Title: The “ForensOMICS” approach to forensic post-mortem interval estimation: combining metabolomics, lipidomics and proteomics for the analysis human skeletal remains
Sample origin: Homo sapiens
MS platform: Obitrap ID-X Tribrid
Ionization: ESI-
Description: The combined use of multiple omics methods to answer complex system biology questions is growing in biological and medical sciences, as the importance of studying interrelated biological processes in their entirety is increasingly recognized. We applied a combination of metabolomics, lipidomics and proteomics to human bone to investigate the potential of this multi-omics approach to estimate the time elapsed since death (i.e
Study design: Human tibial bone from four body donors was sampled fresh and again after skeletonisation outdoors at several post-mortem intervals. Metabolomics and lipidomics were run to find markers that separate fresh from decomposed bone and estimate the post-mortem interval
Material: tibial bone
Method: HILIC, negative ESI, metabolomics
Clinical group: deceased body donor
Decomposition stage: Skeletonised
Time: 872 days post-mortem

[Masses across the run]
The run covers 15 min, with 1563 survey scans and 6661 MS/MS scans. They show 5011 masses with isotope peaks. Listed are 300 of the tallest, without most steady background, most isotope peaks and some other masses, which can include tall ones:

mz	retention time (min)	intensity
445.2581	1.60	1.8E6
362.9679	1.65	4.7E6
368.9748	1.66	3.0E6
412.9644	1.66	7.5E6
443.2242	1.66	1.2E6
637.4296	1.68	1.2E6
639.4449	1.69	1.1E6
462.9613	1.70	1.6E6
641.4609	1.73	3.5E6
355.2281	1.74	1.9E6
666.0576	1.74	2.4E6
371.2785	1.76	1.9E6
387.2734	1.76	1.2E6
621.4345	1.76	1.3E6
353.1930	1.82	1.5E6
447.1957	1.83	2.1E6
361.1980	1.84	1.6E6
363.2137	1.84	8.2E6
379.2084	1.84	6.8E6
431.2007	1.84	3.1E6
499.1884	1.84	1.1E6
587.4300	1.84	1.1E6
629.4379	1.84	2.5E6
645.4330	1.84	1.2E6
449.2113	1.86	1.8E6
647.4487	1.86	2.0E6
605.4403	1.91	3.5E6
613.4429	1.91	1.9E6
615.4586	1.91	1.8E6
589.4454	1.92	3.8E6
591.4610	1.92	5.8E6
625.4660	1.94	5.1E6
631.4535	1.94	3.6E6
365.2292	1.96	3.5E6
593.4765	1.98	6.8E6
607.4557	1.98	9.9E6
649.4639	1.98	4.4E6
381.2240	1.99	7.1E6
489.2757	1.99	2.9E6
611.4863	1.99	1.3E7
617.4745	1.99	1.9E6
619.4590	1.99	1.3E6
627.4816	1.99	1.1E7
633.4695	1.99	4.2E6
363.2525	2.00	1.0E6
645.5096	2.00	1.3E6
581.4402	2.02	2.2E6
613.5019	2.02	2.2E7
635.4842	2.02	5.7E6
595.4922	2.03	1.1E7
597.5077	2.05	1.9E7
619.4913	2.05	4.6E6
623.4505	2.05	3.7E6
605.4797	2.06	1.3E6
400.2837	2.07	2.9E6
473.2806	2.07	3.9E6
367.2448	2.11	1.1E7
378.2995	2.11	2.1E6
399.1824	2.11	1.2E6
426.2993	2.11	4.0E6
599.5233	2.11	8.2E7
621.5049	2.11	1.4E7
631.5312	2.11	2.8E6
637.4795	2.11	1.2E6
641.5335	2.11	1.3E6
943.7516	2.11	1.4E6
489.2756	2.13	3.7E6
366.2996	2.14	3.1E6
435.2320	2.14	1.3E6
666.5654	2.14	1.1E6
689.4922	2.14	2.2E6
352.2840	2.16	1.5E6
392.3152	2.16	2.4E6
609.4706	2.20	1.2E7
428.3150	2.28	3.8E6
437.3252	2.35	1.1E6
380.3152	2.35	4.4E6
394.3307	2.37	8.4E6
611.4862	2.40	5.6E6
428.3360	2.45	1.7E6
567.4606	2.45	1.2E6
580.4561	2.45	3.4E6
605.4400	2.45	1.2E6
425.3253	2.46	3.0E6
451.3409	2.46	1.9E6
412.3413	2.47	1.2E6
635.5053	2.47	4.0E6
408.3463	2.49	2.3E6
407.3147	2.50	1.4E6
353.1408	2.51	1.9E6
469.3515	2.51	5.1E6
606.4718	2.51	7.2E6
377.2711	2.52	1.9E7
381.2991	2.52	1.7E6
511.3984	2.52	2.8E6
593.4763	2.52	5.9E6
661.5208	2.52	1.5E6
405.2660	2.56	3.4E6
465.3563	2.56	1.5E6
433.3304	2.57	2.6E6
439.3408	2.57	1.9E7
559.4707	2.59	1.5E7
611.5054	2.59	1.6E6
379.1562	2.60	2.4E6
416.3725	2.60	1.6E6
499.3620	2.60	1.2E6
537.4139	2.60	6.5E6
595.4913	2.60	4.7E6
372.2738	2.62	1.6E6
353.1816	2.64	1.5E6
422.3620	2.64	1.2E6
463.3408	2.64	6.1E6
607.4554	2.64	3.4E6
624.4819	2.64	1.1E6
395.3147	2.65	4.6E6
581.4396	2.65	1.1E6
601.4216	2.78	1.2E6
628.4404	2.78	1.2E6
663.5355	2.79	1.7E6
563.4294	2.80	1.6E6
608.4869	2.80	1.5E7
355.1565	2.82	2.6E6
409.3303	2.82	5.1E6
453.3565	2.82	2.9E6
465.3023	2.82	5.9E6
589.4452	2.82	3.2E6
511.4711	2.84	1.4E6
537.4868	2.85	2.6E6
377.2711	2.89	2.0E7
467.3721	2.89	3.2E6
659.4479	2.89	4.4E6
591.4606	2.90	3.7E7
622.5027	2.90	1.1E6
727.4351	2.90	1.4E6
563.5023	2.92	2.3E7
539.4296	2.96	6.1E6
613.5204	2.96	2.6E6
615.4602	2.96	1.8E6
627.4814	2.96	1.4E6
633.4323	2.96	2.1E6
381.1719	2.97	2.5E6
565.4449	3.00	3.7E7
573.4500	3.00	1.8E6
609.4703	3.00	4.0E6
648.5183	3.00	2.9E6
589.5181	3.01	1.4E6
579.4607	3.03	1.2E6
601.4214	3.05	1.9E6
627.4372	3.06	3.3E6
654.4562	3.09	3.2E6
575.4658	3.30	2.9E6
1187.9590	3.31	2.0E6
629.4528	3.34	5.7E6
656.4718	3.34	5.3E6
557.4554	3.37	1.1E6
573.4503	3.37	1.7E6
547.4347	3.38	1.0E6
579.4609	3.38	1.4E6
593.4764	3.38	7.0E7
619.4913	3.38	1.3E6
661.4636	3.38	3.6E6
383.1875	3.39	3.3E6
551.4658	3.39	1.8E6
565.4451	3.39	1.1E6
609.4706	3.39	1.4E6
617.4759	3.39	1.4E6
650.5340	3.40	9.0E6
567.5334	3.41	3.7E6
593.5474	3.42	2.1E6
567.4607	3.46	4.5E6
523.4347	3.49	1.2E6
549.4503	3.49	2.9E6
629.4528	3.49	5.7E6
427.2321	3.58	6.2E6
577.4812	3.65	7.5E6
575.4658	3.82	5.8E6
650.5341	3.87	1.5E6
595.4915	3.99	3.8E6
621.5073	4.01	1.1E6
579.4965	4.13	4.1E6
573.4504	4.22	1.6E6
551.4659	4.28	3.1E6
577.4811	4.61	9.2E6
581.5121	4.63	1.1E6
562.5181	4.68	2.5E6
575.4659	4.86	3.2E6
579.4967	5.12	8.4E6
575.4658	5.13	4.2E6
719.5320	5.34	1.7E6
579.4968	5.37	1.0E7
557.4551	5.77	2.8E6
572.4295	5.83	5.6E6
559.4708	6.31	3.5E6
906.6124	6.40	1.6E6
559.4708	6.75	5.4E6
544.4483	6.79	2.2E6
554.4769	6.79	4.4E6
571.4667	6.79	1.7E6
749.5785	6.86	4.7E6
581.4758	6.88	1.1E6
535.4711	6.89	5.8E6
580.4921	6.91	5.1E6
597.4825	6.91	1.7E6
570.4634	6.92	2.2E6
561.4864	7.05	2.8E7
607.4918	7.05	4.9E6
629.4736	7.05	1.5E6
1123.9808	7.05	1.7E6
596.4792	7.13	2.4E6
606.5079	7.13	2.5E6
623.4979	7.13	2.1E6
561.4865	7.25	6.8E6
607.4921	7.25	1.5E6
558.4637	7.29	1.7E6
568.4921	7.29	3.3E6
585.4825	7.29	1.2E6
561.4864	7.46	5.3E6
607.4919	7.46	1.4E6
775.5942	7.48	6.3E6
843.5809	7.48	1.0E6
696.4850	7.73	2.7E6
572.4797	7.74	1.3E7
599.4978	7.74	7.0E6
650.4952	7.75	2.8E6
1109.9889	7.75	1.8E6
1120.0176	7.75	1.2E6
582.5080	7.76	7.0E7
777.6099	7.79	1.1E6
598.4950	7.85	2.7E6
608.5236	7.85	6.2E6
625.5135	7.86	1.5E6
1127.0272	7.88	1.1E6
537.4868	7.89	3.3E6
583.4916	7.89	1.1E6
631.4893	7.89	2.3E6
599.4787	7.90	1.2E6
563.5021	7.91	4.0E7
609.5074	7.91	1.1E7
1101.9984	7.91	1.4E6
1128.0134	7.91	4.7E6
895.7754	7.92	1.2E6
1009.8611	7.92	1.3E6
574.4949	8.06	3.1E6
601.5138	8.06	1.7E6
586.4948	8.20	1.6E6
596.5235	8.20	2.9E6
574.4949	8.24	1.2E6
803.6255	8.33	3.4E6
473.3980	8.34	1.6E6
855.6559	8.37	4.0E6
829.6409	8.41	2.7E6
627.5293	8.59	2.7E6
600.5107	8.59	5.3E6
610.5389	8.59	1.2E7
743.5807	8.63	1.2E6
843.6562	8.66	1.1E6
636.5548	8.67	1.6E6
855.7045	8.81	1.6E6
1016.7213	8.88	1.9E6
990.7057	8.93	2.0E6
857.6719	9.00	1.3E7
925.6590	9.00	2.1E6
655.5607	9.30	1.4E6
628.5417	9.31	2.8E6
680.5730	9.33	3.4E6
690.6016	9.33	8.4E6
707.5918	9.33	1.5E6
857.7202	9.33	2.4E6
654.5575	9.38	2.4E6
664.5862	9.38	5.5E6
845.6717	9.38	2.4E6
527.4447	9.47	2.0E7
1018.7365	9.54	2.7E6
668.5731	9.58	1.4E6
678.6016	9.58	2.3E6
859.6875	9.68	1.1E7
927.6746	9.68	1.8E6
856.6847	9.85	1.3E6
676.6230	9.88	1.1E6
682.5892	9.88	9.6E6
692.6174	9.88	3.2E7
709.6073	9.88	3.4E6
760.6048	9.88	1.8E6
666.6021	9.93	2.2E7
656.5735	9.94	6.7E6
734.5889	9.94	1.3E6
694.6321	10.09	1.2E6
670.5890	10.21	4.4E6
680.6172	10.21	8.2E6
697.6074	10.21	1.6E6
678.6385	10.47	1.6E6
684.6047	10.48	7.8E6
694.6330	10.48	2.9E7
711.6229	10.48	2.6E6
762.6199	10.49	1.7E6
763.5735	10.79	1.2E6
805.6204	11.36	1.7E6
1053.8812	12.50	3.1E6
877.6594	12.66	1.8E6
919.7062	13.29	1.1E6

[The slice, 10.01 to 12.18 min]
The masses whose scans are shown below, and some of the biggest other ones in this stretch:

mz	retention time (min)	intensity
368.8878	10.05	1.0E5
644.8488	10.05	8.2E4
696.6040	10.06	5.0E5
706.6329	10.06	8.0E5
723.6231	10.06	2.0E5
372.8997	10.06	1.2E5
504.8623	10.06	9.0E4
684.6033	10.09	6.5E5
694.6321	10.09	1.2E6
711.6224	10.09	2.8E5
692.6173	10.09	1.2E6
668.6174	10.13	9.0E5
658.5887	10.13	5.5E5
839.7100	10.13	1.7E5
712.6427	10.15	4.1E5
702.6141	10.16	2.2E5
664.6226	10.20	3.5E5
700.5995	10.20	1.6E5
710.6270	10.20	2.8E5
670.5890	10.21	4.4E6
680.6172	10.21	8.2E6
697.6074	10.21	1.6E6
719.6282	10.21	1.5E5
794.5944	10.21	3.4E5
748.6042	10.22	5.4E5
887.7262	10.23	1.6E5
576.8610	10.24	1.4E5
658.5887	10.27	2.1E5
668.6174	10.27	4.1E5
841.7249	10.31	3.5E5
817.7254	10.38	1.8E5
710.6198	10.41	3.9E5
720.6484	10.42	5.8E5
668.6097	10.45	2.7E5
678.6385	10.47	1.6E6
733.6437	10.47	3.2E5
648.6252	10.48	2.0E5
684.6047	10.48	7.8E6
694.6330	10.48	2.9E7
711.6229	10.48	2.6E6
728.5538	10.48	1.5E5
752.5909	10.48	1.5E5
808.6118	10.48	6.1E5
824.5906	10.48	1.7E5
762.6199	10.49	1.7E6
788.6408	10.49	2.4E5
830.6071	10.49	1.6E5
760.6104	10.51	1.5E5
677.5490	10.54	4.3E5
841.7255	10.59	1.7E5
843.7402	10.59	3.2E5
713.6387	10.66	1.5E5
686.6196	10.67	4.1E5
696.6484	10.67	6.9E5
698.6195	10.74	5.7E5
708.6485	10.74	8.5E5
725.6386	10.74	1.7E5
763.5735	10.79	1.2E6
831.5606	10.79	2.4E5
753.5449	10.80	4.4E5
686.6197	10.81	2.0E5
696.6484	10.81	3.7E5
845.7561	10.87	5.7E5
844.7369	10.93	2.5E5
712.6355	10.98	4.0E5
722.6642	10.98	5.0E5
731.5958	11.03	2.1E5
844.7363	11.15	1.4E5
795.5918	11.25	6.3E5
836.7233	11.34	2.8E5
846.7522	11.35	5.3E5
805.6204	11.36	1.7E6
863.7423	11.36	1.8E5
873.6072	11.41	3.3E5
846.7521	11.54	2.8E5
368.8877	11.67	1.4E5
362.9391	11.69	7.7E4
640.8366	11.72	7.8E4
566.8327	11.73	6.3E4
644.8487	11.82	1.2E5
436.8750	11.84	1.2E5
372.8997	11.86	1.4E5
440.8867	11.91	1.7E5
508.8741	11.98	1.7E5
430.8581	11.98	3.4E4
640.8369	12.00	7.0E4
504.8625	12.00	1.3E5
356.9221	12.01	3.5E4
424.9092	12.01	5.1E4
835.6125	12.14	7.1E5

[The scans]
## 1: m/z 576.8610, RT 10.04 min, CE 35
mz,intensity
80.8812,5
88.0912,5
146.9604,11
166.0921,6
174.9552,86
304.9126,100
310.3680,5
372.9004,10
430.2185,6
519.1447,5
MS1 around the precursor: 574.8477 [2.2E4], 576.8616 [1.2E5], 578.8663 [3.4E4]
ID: Likely inorganic or metal-containing ion. (p = 0.80)

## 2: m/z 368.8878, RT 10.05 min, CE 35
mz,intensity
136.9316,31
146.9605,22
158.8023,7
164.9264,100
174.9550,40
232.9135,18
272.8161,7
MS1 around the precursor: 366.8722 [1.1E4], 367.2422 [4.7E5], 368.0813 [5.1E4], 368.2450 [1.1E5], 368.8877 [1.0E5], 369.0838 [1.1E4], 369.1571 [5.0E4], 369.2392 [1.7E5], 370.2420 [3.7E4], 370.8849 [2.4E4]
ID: Likely inorganic or metal-containing ion. (p = 0.80) The spectrum may be mixed.

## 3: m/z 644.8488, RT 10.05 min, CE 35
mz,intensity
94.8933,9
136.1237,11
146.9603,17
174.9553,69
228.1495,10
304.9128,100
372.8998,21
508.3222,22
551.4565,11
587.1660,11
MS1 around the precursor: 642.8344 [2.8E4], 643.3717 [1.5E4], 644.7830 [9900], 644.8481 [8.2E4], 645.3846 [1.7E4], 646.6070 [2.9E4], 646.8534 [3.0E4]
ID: Likely inorganic or metal-containing ion. (p = 0.80)

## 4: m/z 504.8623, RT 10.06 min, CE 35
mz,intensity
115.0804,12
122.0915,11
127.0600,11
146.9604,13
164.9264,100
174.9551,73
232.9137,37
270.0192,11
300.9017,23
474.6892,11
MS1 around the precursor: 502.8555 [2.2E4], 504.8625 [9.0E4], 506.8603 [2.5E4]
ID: Likely inorganic or metal-containing ion. (p = 0.80)

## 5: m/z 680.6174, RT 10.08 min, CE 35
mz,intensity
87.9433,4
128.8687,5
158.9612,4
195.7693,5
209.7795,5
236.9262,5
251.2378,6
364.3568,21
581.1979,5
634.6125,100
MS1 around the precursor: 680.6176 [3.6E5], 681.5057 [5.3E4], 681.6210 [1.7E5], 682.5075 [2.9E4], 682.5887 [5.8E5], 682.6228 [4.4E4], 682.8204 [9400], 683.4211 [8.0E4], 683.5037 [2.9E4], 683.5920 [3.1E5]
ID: The ion is C42H82NO5-. This scan alone may not settle the call. (p = 0.95).
Annotated peaks: 634.6125 C41H80NO3- (CH2O2 lost); 364.3568 C24H46NO-; 251.2378 C17H31O-

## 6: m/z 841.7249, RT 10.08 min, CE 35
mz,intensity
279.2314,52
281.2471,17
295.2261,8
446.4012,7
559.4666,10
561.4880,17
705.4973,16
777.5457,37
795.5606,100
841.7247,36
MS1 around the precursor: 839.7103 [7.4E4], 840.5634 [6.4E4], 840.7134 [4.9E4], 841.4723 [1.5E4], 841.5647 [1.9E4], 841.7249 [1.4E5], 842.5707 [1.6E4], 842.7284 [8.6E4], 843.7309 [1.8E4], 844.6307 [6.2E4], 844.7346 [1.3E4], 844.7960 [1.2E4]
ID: Ion formula probably C54H97O6-. Some main peaks are unassigned, so the spectrum may be mixed.

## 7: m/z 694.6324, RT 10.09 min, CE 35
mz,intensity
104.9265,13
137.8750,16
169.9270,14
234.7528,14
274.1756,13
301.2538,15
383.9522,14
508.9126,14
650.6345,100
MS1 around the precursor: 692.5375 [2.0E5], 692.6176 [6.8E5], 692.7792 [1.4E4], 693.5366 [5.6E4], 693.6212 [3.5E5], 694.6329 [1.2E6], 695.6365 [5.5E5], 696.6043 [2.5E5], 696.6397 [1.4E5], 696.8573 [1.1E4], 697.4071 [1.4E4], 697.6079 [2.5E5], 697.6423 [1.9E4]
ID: Likely inorganic or metal-containing ion. (p = 0.65)

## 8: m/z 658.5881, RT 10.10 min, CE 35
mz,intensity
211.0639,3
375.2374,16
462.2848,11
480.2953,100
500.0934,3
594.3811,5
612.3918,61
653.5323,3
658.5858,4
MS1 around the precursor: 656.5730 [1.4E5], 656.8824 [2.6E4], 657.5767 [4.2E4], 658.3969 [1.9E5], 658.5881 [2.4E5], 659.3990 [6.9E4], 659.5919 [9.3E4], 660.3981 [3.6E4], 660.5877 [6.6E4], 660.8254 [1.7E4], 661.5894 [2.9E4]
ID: Ion formula probably C40H81ClNO3-. Another ion of the same compound would help confirm this. Some main peaks are unassigned, so the spectrum may be mixed.

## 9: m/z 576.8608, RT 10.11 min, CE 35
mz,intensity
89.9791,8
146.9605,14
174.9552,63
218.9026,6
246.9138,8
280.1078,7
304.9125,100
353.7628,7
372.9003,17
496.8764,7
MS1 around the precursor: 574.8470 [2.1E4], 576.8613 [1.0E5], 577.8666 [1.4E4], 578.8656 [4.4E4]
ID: Likely inorganic or metal-containing ion. (p = 0.80)

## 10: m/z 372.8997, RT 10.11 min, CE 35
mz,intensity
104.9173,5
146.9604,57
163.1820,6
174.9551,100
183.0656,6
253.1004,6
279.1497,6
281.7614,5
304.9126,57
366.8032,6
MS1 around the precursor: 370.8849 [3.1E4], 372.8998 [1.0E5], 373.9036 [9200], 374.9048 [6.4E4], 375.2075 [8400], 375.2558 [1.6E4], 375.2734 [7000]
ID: Likely inorganic or metal-containing ion. (p = 0.80)

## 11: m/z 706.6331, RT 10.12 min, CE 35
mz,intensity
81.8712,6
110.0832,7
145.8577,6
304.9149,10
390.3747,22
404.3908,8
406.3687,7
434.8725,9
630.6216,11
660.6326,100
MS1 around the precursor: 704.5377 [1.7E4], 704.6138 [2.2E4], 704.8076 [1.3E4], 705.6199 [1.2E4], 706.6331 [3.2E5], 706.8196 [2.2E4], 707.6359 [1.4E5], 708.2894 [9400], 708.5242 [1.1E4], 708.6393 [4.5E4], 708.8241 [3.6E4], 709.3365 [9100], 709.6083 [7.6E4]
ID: Likely formula C43H83NO3 ([M+HCOO]-, ion C44H84NO5-). (p = 0.90).
Annotated peaks: 660.6326 C43H82NO3- (CH2O2 lost); 630.6216 C42H80NO2- (C2H4O3 lost); 406.3687 C26H48NO2-; 404.3908 C27H50NO-; 390.3747 C26H48NO-

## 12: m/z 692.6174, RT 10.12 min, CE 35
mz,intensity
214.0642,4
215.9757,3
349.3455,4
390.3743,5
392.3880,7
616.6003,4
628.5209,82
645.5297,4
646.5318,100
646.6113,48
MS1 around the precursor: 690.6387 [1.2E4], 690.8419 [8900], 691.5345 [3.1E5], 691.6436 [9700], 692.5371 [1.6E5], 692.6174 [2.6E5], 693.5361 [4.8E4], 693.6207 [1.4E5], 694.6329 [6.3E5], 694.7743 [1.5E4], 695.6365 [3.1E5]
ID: The ion is C43H82NO5-. Some main peaks are unassigned, so the spectrum may be mixed.

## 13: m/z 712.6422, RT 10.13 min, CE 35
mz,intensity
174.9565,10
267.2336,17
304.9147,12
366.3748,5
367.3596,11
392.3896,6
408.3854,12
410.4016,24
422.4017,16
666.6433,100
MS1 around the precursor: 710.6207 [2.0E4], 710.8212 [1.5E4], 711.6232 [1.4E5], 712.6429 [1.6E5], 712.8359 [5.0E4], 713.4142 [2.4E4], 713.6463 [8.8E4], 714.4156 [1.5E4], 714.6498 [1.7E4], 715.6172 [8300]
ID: Likely formula C42H85NO4 ([M+HCOO]-, ion C43H86NO6-). (p = 0.93).
Annotated peaks: 666.6433 C42H84NO4- (CH2O2 lost); 422.4017 C27H52NO2-; 410.4016 C26H52NO2-; 408.3854 C26H50NO2-; 392.3896 C26H50NO-; 367.3596 C24H47O2-; 366.3748 C24H48NO-; 267.2336 C17H31O2-

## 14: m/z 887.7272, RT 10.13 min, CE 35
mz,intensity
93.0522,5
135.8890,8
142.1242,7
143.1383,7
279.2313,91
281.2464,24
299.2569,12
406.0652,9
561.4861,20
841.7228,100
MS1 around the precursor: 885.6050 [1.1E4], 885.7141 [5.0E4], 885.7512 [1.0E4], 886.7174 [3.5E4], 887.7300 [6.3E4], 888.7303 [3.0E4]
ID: Ion formula probably C55H99O8-. (p = 0.79).
Annotated peaks: 841.7228 C54H97O6- (CH2O2 lost); 561.4861 C36H65O4-; 299.2569 C18H35O3-; 281.2464 C18H33O2-; 279.2313 C18H31O2-

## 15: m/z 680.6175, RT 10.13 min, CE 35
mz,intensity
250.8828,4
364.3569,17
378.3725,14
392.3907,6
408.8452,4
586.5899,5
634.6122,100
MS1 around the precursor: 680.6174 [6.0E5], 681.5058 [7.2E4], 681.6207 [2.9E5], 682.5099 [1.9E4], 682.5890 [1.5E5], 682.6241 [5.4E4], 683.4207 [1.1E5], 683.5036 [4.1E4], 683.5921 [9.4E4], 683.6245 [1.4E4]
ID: The ion is C42H82NO5-. (p = 1.00). Class: Sphingolipids.
Annotated peaks: 634.6122 C41H80NO3- (CH2O2 lost); 586.5899 C40H76NO- (C2H6O4 lost); 392.3907 C26H50NO-; 378.3725 C25H48NO-; 364.3569 C24H46NO-

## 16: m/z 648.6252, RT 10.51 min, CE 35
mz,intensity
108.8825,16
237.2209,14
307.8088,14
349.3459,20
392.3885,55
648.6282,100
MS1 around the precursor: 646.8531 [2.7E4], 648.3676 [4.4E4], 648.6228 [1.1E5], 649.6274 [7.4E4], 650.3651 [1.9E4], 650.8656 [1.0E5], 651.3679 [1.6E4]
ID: Probably Cer 42:1;O2, C42H83NO3, as [M-H]-. (p = 0.72).
Annotated peaks: 648.6282 C42H82NO3- (precursor); 392.3885 C26H50NO-; 349.3459 C24H45O-; 237.2209 C16H29O-

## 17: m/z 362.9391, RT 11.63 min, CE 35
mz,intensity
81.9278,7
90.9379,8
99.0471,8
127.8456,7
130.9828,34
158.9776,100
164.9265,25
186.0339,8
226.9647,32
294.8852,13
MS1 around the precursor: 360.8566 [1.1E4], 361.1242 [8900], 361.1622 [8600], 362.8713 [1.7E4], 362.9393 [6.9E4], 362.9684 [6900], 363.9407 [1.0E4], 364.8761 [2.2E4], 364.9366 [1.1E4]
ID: Likely inorganic or metal-containing ion. (p = 0.80)

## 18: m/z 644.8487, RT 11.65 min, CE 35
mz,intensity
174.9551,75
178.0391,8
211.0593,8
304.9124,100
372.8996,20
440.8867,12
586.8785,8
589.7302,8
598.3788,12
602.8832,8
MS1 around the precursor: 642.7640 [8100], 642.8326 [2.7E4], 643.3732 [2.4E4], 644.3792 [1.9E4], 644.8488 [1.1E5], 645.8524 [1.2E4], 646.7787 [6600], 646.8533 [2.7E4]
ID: Likely inorganic or metal-containing ion. (p = 0.80)

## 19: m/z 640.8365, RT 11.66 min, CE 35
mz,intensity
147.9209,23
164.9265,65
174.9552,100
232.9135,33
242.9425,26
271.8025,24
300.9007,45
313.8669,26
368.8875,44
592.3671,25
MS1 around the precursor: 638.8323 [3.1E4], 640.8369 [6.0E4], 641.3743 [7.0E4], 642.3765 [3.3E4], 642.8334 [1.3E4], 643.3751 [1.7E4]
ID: Likely inorganic or metal-containing ion. (p = 0.80) The spectrum may be mixed.

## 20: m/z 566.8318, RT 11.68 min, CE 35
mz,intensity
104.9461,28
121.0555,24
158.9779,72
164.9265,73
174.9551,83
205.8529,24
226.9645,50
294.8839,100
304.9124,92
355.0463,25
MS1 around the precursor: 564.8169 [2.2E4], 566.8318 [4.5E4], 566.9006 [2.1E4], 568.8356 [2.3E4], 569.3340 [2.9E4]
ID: Likely inorganic or metal-containing ion. (p = 0.80)

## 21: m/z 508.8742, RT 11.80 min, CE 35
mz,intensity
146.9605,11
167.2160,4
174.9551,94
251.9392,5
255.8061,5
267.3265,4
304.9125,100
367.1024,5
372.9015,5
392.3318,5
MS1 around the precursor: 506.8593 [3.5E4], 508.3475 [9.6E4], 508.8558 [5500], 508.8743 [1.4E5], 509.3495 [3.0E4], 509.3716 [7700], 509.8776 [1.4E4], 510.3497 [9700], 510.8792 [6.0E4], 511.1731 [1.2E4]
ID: Likely inorganic or metal-containing ion. (p = 0.80)

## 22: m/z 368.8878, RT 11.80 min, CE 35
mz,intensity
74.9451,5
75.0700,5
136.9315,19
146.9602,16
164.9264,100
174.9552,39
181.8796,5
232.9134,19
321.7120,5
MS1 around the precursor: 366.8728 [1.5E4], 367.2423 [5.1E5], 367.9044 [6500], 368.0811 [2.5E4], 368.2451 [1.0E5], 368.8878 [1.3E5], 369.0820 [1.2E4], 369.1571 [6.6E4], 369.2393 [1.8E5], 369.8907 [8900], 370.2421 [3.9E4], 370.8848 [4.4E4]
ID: Likely inorganic or metal-containing ion. (p = 0.80) The spectrum may be mixed.

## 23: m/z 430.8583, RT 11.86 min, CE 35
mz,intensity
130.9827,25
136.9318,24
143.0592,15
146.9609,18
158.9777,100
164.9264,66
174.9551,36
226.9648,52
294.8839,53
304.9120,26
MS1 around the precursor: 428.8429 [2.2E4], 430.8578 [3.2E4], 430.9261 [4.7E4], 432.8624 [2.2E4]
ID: Likely inorganic or metal-containing ion. (p = 0.80) The spectrum may be mixed.

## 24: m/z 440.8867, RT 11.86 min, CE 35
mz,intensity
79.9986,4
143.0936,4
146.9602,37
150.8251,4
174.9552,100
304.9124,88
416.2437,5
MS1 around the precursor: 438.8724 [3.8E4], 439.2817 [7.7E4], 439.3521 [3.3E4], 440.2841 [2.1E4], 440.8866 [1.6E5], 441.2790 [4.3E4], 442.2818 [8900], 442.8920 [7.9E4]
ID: Likely inorganic or metal-containing ion. This scan alone may not settle the call. (p = 0.78)

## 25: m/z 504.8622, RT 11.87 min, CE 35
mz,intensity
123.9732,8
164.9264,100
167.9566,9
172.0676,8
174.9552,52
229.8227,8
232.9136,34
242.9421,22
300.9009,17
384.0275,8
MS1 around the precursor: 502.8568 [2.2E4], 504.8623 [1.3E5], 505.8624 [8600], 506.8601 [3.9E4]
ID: Likely inorganic or metal-containing ion. (p = 0.80)

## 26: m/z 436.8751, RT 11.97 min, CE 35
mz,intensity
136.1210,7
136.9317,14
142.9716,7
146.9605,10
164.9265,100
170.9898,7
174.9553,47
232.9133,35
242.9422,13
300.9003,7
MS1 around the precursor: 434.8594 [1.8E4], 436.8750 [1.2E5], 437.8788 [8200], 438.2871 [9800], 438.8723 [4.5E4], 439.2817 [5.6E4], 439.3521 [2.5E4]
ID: Likely inorganic or metal-containing ion. (p = 0.80)

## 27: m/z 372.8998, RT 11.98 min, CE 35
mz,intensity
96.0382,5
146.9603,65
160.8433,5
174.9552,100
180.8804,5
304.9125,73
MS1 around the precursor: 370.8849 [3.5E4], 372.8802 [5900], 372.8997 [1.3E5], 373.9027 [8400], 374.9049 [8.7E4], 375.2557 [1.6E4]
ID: Likely inorganic or metal-containing ion. (p = 0.80)

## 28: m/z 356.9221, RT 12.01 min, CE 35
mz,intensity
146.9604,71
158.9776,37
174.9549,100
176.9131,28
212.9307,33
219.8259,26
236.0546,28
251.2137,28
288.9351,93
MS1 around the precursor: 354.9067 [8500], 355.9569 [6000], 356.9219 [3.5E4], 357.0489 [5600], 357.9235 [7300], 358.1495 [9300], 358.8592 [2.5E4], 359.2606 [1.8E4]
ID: Likely inorganic or metal-containing ion. (p = 0.80)

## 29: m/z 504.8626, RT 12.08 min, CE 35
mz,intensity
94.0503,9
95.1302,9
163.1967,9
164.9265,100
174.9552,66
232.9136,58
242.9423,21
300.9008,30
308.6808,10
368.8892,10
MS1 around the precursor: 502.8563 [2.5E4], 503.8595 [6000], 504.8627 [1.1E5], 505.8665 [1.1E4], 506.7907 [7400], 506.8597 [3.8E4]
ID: Likely inorganic or metal-containing ion. (p = 0.80)

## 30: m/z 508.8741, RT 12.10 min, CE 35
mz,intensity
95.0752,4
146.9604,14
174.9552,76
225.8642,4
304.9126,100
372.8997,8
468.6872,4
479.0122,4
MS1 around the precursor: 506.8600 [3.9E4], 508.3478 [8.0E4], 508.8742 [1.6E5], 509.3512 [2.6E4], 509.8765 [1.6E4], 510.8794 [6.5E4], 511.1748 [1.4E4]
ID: Likely inorganic or metal-containing ion. (p = 0.80)

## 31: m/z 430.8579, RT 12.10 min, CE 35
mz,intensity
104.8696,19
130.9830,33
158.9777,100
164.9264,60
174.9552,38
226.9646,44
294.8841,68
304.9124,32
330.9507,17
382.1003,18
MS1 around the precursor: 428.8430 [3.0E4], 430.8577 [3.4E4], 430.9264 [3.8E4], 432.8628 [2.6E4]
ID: Likely inorganic or metal-containing ion. (p = 0.80) The spectrum may be mixed.

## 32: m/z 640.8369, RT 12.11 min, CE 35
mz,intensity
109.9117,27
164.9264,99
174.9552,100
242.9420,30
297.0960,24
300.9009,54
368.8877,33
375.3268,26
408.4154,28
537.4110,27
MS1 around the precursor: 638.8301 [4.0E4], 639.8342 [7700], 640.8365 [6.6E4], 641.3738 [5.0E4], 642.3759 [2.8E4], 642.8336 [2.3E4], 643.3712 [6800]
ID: Likely inorganic or metal-containing ion. (p = 0.65)

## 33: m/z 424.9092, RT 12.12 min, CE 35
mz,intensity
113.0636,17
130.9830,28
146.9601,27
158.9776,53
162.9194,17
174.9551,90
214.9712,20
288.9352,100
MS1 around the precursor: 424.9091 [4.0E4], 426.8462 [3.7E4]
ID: Likely inorganic or metal-containing ion. (p = 0.80)

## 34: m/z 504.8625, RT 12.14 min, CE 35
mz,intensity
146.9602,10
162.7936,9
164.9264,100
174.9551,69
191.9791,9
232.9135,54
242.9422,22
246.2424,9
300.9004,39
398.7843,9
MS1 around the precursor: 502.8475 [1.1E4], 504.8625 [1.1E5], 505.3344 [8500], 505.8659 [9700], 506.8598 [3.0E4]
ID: Likely inorganic or metal-containing ion. (p = 0.80)

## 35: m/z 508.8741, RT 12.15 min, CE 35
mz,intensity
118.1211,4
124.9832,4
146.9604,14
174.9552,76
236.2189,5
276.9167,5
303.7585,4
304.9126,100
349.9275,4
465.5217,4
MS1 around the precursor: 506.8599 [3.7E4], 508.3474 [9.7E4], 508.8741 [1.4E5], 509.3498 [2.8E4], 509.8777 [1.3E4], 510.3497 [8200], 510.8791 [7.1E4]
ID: Likely inorganic or metal-containing ion. (p = 0.80)

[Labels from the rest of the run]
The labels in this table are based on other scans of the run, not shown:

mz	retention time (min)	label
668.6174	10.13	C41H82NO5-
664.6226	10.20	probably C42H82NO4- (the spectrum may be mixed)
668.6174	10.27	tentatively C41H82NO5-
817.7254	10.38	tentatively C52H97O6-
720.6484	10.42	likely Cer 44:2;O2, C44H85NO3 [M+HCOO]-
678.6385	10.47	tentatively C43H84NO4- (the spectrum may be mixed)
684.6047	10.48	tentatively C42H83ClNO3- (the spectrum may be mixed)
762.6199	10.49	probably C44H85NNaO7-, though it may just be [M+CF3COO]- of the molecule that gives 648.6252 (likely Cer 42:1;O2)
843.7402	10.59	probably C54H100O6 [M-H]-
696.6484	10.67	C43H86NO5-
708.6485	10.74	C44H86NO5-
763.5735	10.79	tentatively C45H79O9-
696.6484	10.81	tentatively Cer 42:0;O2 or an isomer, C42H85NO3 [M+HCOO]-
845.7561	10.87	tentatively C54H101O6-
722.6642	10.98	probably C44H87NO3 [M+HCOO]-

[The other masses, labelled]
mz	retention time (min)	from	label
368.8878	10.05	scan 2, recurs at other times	probably an inorganic or metal-containing ion (perhaps background, or a peak's tail)
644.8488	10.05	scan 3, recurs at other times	probably an inorganic or metal-containing ion (perhaps background, or a peak's tail)
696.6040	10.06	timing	probably [M+Cl]- of the molecule that gives 706.6329 (C43H83NO3)
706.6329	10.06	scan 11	probably C43H83NO3 [M+HCOO]-
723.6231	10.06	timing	probably [M+NO3]- of the molecule that gives 706.6329 (C43H83NO3)
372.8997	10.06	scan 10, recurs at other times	probably an inorganic or metal-containing ion (perhaps background, or a peak's tail)
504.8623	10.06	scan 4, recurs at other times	probably an inorganic or metal-containing ion (perhaps background, or a peak's tail)
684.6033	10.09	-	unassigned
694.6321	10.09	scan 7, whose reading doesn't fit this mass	unassigned
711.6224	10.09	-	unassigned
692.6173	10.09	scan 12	probably C43H82NO5- (the spectrum may be mixed)
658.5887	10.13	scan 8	tentatively C40H81ClNO3- (the spectrum may be mixed)
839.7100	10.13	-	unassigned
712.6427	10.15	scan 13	probably C42H85NO4 [M+HCOO]-
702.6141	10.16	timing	probably [M+Cl]- of the molecule that gives 712.6427 (C42H85NO4)
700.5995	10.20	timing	probably [M+Cl]- of the molecule that gives 664.6226 (C42H83NO4)
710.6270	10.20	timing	probably [M+HCOO]- of the molecule that gives 664.6226 (C42H83NO4)
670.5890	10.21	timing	probably [M+Cl]- of the molecule that gives 680.6172 (C41H81NO3)
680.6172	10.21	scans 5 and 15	probably C42H82NO5-, which with 670.5890, 697.6074 and 748.6042 fits [M+HCOO]- of C41H81NO3
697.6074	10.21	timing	probably [M+NO3]- of the molecule that gives 680.6172 (C41H81NO3)
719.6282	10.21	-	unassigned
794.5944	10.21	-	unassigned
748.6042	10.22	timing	probably [M+HCOO+HCOONa]- of the molecule that gives 680.6172 (C41H81NO3)
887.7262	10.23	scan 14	tentatively C55H99O8-
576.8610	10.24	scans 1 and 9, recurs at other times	probably an inorganic or metal-containing ion (perhaps background, or a peak's tail)
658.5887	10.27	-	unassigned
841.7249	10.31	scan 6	tentatively C54H97O6- (the spectrum may be mixed)
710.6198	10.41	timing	probably [M+Cl]- of the molecule that gives 720.6484 (likely Cer 44:2;O2)
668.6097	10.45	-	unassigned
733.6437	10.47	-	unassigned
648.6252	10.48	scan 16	likely Cer 42:1;O2, C42H83NO3 [M-H]-
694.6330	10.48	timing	probably [M+HCOO]- of the molecule that gives 648.6252 (likely Cer 42:1;O2)
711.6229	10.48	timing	probably [M+NO3]- of the molecule that gives 648.6252 (likely Cer 42:1;O2)
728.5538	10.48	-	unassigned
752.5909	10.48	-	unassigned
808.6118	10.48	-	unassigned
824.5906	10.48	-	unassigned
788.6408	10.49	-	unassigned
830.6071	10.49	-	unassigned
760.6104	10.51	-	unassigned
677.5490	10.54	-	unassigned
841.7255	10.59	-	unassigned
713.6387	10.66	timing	probably [M+NO3]- of the molecule that gives 696.6484 (C42H85NO3)
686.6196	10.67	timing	probably [M+Cl]- of the molecule that gives 696.6484 (C42H85NO3)
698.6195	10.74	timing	probably [M+Cl]- of the molecule that gives 708.6485 (C43H85NO3)
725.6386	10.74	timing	probably [M+NO3]- of the molecule that gives 708.6485 (C43H85NO3)
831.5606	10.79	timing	probably [M+HCOO+HCOONa]- of the molecule that gives 763.5735 (tentatively C44H78O7)
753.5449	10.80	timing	probably [M+Cl]- of the molecule that gives 763.5735 (tentatively C44H78O7)
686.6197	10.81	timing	probably [M+Cl]- of the molecule that gives 696.6484 (tentatively Cer 42:0;O2 or an isomer)
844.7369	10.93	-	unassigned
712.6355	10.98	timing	probably [M+Cl]- of the molecule that gives 722.6642 (C44H87NO3)
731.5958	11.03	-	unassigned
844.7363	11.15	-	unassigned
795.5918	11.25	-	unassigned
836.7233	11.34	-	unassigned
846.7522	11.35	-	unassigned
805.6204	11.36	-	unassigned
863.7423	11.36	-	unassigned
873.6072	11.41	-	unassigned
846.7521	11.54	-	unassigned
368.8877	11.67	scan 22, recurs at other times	probably an inorganic or metal-containing ion (perhaps background, or a peak's tail)
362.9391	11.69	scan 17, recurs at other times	probably an inorganic or metal-containing ion (perhaps background, or a peak's tail)
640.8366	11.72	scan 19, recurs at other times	probably an inorganic or metal-containing ion (perhaps background, or a peak's tail)
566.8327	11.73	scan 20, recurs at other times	probably an inorganic or metal-containing ion (perhaps background, or a peak's tail)
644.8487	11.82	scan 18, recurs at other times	probably an inorganic or metal-containing ion (perhaps background, or a peak's tail)
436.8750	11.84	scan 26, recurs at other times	probably an inorganic or metal-containing ion (perhaps background, or a peak's tail)
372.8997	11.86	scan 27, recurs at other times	probably an inorganic or metal-containing ion (perhaps background, or a peak's tail)
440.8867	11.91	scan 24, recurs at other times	probably an inorganic or metal-containing ion (perhaps background, or a peak's tail)
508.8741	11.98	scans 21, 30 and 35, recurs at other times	probably an inorganic or metal-containing ion (perhaps background, or a peak's tail)
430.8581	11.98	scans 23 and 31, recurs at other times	probably an inorganic or metal-containing ion (perhaps background, or a peak's tail)
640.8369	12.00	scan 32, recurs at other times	probably an inorganic or metal-containing ion (perhaps background, or a peak's tail)
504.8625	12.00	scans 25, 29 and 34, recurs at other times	probably an inorganic or metal-containing ion (perhaps background, or a peak's tail)
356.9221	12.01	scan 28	probably an inorganic or metal-containing ion
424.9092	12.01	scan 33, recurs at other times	probably an inorganic or metal-containing ion (perhaps background, or a peak's tail)
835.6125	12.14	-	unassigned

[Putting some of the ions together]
- At 10.06 min, 3 masses probably come from one molecule, C43H83NO3: 706.6329 [M+HCOO]-, 696.6040 [M+Cl]- and 723.6231 [M+NO3]-.
- At 10.15 min, 2 masses probably come from one molecule, C42H85NO4: 712.6427 [M+HCOO]- and 702.6141 [M+Cl]-.
- At 10.20 min, 3 masses probably come from one molecule, C42H83NO4: 664.6226 [M-H]-, 710.6270 [M+HCOO]- and 700.5995 [M+Cl]-.
- At 10.21 min, 4 masses probably come from one molecule, C41H81NO3: 680.6172 [M+HCOO]-, 670.5890 [M+Cl]-, 697.6074 [M+NO3]- and 748.6042 [M+HCOO+HCOONa]-.
- At 10.42 min, 2 masses probably come from one molecule, likely Cer 44:2;O2 (C44H85NO3): 720.6484 [M+HCOO]- and 710.6198 [M+Cl]-.
- At 10.48 min, 3 masses probably come from one molecule, likely Cer 42:1;O2 (C42H83NO3): 648.6252 [M-H]-, 694.6330 [M+HCOO]- and 711.6229 [M+NO3]-.
- At 10.67 min, 3 masses probably come from one molecule, C42H85NO3: 696.6484 [M+HCOO]-, 686.6196 [M+Cl]- and 713.6387 [M+NO3]-.
- At 10.74 min, 3 masses probably come from one molecule, C43H85NO3: 708.6485 [M+HCOO]-, 698.6195 [M+Cl]- and 725.6386 [M+NO3]-.
- At 10.79 min, 3 masses probably come from one molecule, C44H78O7: 763.5735 [M+HCOO]-, 753.5449 [M+Cl]- and 831.5606 [M+HCOO+HCOONa]-.
- At 10.81 min, 2 masses probably come from one molecule, tentatively Cer 42:0;O2 or an isomer (C42H85NO3): 696.6484 [M+HCOO]- and 686.6197 [M+Cl]-.
- At 10.98 min, 2 masses probably come from one molecule, C44H87NO3: 722.6642 [M+HCOO]- and 712.6355 [M+Cl]-.